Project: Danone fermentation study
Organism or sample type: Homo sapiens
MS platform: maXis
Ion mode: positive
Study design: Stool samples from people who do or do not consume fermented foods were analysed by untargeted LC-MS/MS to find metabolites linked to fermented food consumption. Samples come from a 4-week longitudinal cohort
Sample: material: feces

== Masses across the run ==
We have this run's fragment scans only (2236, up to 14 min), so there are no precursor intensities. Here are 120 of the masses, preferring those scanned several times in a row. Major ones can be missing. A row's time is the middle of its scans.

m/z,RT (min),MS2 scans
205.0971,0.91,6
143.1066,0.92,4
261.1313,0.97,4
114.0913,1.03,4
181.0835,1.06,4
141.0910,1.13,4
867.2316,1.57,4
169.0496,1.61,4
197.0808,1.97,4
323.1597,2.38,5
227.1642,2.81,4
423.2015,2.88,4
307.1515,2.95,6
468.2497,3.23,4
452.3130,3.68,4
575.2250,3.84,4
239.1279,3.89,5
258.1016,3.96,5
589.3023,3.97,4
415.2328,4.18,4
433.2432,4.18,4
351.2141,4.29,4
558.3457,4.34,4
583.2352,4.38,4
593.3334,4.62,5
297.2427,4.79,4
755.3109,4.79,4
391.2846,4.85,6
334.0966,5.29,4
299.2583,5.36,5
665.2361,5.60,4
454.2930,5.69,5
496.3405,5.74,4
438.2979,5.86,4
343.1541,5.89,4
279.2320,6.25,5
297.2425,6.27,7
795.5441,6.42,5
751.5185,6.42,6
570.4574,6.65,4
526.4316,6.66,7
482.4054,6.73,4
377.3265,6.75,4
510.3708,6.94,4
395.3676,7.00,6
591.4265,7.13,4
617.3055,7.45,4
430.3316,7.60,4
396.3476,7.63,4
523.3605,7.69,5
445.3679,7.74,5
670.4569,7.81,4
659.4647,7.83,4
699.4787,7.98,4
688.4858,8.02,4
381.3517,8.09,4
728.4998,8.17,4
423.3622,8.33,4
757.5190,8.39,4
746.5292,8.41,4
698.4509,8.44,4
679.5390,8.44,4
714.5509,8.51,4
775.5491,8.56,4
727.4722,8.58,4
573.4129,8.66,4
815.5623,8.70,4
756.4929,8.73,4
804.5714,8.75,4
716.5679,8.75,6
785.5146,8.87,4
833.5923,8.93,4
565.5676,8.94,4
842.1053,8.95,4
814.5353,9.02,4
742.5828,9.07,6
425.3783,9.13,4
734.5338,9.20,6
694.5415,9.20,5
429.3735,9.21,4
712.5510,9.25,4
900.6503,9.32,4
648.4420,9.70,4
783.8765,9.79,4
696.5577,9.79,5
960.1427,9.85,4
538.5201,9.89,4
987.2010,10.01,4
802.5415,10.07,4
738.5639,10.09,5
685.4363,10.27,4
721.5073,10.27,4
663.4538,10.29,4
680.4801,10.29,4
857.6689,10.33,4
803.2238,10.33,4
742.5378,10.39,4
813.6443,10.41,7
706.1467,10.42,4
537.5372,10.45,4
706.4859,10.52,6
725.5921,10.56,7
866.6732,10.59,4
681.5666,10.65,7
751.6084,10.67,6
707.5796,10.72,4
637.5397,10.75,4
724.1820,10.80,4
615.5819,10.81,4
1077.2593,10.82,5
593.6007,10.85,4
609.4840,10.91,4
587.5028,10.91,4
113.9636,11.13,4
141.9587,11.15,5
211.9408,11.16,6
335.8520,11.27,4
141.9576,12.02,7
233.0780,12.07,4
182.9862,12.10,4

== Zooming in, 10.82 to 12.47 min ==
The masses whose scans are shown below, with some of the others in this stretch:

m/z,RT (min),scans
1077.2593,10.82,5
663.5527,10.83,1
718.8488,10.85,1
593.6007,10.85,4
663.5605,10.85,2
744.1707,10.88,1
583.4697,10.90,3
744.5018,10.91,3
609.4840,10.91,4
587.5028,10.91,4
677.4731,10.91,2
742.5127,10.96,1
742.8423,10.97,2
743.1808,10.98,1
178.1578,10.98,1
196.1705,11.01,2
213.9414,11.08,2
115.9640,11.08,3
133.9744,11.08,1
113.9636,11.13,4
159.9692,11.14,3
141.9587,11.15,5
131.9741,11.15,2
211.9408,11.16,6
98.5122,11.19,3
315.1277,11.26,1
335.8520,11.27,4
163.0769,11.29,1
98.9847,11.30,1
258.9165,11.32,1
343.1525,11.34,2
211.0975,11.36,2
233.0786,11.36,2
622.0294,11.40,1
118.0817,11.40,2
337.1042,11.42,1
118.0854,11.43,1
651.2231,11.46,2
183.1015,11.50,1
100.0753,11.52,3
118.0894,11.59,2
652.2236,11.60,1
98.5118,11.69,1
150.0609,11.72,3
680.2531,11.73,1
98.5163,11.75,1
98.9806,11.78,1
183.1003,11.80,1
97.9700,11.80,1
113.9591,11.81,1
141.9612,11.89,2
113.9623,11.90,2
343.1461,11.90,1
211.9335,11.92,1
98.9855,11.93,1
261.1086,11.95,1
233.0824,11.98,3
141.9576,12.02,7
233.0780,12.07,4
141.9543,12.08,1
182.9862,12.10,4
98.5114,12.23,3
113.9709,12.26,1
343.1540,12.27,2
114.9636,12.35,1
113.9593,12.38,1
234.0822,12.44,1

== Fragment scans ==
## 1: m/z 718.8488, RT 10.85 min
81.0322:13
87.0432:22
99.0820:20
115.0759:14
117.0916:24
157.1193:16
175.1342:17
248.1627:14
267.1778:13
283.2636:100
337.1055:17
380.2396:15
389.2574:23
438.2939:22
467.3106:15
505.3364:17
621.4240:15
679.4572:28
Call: Small ions: 117.0916 C6H13O2+, 115.0759 C6H11O2+, 87.0432 C4H7O2+.

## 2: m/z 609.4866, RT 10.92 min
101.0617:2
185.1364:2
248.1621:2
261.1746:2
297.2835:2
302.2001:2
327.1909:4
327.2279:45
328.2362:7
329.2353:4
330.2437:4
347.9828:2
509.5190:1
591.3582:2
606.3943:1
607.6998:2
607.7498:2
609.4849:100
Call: Best ion formula, uncertain: C40H65O4+. A better scan would help confirm this.

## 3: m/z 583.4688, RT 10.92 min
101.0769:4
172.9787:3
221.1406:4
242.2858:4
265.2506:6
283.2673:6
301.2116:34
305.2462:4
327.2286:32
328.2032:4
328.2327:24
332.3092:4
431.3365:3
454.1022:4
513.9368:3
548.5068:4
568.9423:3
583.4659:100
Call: Best ion formula, uncertain: C36H64NaO4+.

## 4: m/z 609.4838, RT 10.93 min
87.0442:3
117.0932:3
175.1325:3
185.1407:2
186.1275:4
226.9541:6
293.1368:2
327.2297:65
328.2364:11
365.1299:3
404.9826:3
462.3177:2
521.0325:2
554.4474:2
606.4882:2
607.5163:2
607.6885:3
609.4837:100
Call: Small ions: 87.0442 C4H7O2+. Candidate ion formulas, none certain: C35H65N2O6+ 0.12.

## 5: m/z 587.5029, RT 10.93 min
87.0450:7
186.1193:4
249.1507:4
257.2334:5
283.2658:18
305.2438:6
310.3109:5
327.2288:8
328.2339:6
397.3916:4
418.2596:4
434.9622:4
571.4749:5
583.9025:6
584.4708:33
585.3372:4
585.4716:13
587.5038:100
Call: Composition C36H68NaO4+; not identified further. Another ion of the same compound would help confirm this.

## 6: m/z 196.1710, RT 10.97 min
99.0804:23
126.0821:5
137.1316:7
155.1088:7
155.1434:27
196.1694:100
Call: Best ion formula, uncertain: C12H22NO+.
Peak assignments: 196.1694 C12H22NO+ precursor; 155.1434 C10H19O+ (C2H3N lost); 137.1316 C10H17+ (C2H5NO lost); 99.0804 C6H11O+ (C6H11N lost)

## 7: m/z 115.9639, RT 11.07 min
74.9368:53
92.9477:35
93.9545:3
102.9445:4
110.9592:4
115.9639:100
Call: Reads as inorganic or metal-containing ion.

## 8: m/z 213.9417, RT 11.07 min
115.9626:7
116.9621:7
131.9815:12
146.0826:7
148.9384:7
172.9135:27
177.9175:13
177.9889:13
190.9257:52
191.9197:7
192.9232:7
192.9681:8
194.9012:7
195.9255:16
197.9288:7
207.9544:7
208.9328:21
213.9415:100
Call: Reads as inorganic or metal-containing ion.

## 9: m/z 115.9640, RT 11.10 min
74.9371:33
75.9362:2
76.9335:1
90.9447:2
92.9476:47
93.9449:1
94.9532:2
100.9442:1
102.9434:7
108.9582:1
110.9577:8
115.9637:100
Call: Reads as inorganic or metal-containing ion.

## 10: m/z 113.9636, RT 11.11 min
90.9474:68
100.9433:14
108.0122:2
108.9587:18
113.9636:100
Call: Reads as inorganic or metal-containing ion.

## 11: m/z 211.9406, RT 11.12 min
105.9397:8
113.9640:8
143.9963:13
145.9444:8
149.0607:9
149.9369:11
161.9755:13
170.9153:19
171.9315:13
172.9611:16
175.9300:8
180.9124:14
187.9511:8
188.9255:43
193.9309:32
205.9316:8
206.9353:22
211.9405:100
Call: Reads as inorganic or metal-containing ion.

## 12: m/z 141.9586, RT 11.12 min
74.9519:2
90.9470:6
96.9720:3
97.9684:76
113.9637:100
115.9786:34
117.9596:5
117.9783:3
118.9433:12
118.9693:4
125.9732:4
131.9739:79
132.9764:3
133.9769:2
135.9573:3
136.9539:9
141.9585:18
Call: Reads as inorganic or metal-containing ion.

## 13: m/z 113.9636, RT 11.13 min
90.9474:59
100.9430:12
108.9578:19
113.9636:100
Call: Reads as inorganic or metal-containing ion.

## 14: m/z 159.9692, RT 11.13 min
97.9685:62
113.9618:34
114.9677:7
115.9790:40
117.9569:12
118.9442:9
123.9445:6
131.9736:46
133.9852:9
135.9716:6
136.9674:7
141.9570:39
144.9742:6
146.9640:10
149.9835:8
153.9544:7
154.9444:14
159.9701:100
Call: Reads as inorganic or metal-containing ion.

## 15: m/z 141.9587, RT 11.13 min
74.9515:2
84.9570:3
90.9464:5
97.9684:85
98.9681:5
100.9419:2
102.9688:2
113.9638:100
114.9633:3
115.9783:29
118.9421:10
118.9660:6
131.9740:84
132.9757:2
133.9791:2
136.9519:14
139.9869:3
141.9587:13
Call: Reads as inorganic or metal-containing ion.

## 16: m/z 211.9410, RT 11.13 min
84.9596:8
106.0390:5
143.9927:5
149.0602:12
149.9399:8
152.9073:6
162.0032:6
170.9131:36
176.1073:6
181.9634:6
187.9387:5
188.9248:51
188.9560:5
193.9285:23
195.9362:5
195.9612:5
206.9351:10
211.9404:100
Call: Reads as inorganic or metal-containing ion.

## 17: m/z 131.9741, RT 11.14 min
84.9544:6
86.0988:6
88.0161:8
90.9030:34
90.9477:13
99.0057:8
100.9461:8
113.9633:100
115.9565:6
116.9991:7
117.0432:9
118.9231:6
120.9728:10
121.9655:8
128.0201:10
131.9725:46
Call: Probably not a sample metabolite as such: iron adduct ion, FeC2H6NO2+.

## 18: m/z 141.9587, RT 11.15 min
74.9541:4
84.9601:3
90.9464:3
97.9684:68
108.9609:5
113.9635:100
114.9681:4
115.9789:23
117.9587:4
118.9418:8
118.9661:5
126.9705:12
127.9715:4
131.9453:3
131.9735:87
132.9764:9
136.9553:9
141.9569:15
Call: Reads as inorganic or metal-containing ion.

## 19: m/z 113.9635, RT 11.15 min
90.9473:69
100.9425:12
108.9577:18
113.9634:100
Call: Probably not a sample metabolite as such: iron adduct ion, FeC2H4NO+.

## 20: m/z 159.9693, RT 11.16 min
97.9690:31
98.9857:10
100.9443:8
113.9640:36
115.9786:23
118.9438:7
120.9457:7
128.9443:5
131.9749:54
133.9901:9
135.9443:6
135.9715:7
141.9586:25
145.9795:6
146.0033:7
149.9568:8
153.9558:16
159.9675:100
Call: Reads as inorganic or metal-containing ion.

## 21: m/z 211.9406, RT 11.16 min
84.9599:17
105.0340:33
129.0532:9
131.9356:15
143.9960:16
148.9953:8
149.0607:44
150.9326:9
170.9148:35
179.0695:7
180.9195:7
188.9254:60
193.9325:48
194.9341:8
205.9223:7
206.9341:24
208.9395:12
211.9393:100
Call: Reads as inorganic or metal-containing ion.

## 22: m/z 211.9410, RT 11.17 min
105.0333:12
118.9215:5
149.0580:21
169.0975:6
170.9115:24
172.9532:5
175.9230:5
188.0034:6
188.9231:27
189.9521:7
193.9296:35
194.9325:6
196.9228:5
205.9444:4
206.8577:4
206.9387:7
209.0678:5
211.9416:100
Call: Reads as inorganic or metal-containing ion.

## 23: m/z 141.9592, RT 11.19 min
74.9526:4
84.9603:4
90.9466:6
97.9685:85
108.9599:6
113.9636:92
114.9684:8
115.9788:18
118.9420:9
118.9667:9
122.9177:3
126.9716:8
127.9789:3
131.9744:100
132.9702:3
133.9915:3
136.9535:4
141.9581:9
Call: Reads as inorganic or metal-containing ion.

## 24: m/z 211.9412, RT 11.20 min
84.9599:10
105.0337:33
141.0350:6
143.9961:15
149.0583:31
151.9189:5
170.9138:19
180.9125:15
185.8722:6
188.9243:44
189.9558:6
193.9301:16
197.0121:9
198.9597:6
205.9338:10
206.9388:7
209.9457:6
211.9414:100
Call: Reads as inorganic or metal-containing ion.

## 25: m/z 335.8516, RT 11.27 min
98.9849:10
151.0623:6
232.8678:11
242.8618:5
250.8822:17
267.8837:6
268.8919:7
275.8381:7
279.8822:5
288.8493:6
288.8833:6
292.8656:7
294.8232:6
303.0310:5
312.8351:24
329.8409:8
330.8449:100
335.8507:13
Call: Reads as inorganic or metal-containing ion.

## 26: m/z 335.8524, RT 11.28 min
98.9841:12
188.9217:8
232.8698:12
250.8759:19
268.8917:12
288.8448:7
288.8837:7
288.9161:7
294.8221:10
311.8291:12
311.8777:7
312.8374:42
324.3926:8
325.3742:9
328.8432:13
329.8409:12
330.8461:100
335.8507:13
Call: Reads as inorganic or metal-containing ion.

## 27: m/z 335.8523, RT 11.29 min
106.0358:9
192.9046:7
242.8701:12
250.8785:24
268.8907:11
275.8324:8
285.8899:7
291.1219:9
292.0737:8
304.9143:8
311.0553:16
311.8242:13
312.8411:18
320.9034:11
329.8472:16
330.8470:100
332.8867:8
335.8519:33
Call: Reads as inorganic or metal-containing ion.

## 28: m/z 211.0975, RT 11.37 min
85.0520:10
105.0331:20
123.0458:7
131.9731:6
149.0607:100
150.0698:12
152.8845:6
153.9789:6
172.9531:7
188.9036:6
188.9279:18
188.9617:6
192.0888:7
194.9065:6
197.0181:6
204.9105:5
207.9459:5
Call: Composition C11H15O4+; not identified further. A better scan would help confirm this.

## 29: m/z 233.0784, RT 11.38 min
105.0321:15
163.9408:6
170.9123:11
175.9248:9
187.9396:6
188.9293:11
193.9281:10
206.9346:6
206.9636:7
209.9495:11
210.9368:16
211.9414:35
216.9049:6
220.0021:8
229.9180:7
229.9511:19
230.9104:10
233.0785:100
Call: Composition C11H14NaO4+; not identified further. Another ion of the same compound would help confirm this.

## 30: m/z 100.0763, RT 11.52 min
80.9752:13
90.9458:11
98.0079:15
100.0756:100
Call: Best ion formula, uncertain: C5H10NO+. A better scan would help confirm this.

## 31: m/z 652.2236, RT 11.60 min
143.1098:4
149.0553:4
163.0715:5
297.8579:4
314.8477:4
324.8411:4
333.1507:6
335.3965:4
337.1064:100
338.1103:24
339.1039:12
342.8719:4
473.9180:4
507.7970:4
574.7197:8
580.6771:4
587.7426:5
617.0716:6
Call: Best ion formula, uncertain: C30H38NO15+.
Peak assignments: 337.1064 C20H17O5+

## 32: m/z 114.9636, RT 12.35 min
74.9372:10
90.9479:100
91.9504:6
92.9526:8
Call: Reads as inorganic or metal-containing ion.

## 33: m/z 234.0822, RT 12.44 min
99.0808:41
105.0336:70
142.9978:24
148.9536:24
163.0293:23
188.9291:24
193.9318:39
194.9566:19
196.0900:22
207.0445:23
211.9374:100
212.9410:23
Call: No annotation.

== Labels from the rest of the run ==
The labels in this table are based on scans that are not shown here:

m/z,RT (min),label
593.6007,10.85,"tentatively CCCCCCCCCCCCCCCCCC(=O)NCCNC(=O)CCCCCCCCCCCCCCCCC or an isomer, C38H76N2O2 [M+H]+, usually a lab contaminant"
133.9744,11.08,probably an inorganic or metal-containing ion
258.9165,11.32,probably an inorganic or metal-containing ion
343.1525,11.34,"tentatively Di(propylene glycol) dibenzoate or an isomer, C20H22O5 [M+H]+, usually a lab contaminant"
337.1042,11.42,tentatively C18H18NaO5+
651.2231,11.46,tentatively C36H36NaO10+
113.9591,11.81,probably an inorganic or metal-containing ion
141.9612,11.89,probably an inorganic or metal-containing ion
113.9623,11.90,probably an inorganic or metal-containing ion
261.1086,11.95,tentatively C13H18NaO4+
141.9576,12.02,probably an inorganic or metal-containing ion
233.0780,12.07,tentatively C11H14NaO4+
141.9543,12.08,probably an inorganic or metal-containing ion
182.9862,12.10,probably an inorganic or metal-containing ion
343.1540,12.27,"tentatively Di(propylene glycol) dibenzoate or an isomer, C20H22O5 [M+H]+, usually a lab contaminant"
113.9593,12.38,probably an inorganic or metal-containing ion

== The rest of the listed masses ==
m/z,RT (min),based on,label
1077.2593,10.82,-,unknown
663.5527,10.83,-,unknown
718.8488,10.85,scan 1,unknown
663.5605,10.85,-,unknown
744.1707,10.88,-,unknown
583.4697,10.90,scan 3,tentatively C36H64NaO4+
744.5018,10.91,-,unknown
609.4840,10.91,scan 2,tentatively C40H65O4+
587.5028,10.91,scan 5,probably C36H68NaO4+
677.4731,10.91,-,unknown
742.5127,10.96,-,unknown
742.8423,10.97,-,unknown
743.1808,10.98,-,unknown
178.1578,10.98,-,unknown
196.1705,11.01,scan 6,tentatively C12H22NO+
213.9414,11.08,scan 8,probably an inorganic or metal-containing ion
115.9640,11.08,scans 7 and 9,probably an inorganic or metal-containing ion
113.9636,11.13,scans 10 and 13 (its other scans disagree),probably an inorganic or metal-containing ion
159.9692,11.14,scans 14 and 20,probably an inorganic or metal-containing ion
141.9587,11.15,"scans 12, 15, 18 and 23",probably an inorganic or metal-containing ion
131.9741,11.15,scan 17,probably an iron adduct ion
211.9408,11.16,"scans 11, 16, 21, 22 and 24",probably an inorganic or metal-containing ion
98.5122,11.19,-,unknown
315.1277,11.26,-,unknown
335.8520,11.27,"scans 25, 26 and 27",probably an inorganic or metal-containing ion
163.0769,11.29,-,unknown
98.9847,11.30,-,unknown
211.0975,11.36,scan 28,probably C11H15O4+
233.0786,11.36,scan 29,probably C11H14NaO4+
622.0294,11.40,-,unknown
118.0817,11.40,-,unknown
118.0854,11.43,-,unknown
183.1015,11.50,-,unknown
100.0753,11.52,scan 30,tentatively C5H10NO+
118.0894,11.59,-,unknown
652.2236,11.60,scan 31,tentatively C30H38NO15+
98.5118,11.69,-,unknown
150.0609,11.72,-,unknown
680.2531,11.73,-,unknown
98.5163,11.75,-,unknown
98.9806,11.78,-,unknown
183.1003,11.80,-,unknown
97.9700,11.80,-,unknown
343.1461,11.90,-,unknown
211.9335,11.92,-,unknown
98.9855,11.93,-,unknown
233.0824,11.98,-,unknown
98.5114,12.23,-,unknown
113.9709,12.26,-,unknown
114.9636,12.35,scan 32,probably an inorganic or metal-containing ion
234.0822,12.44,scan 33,unknown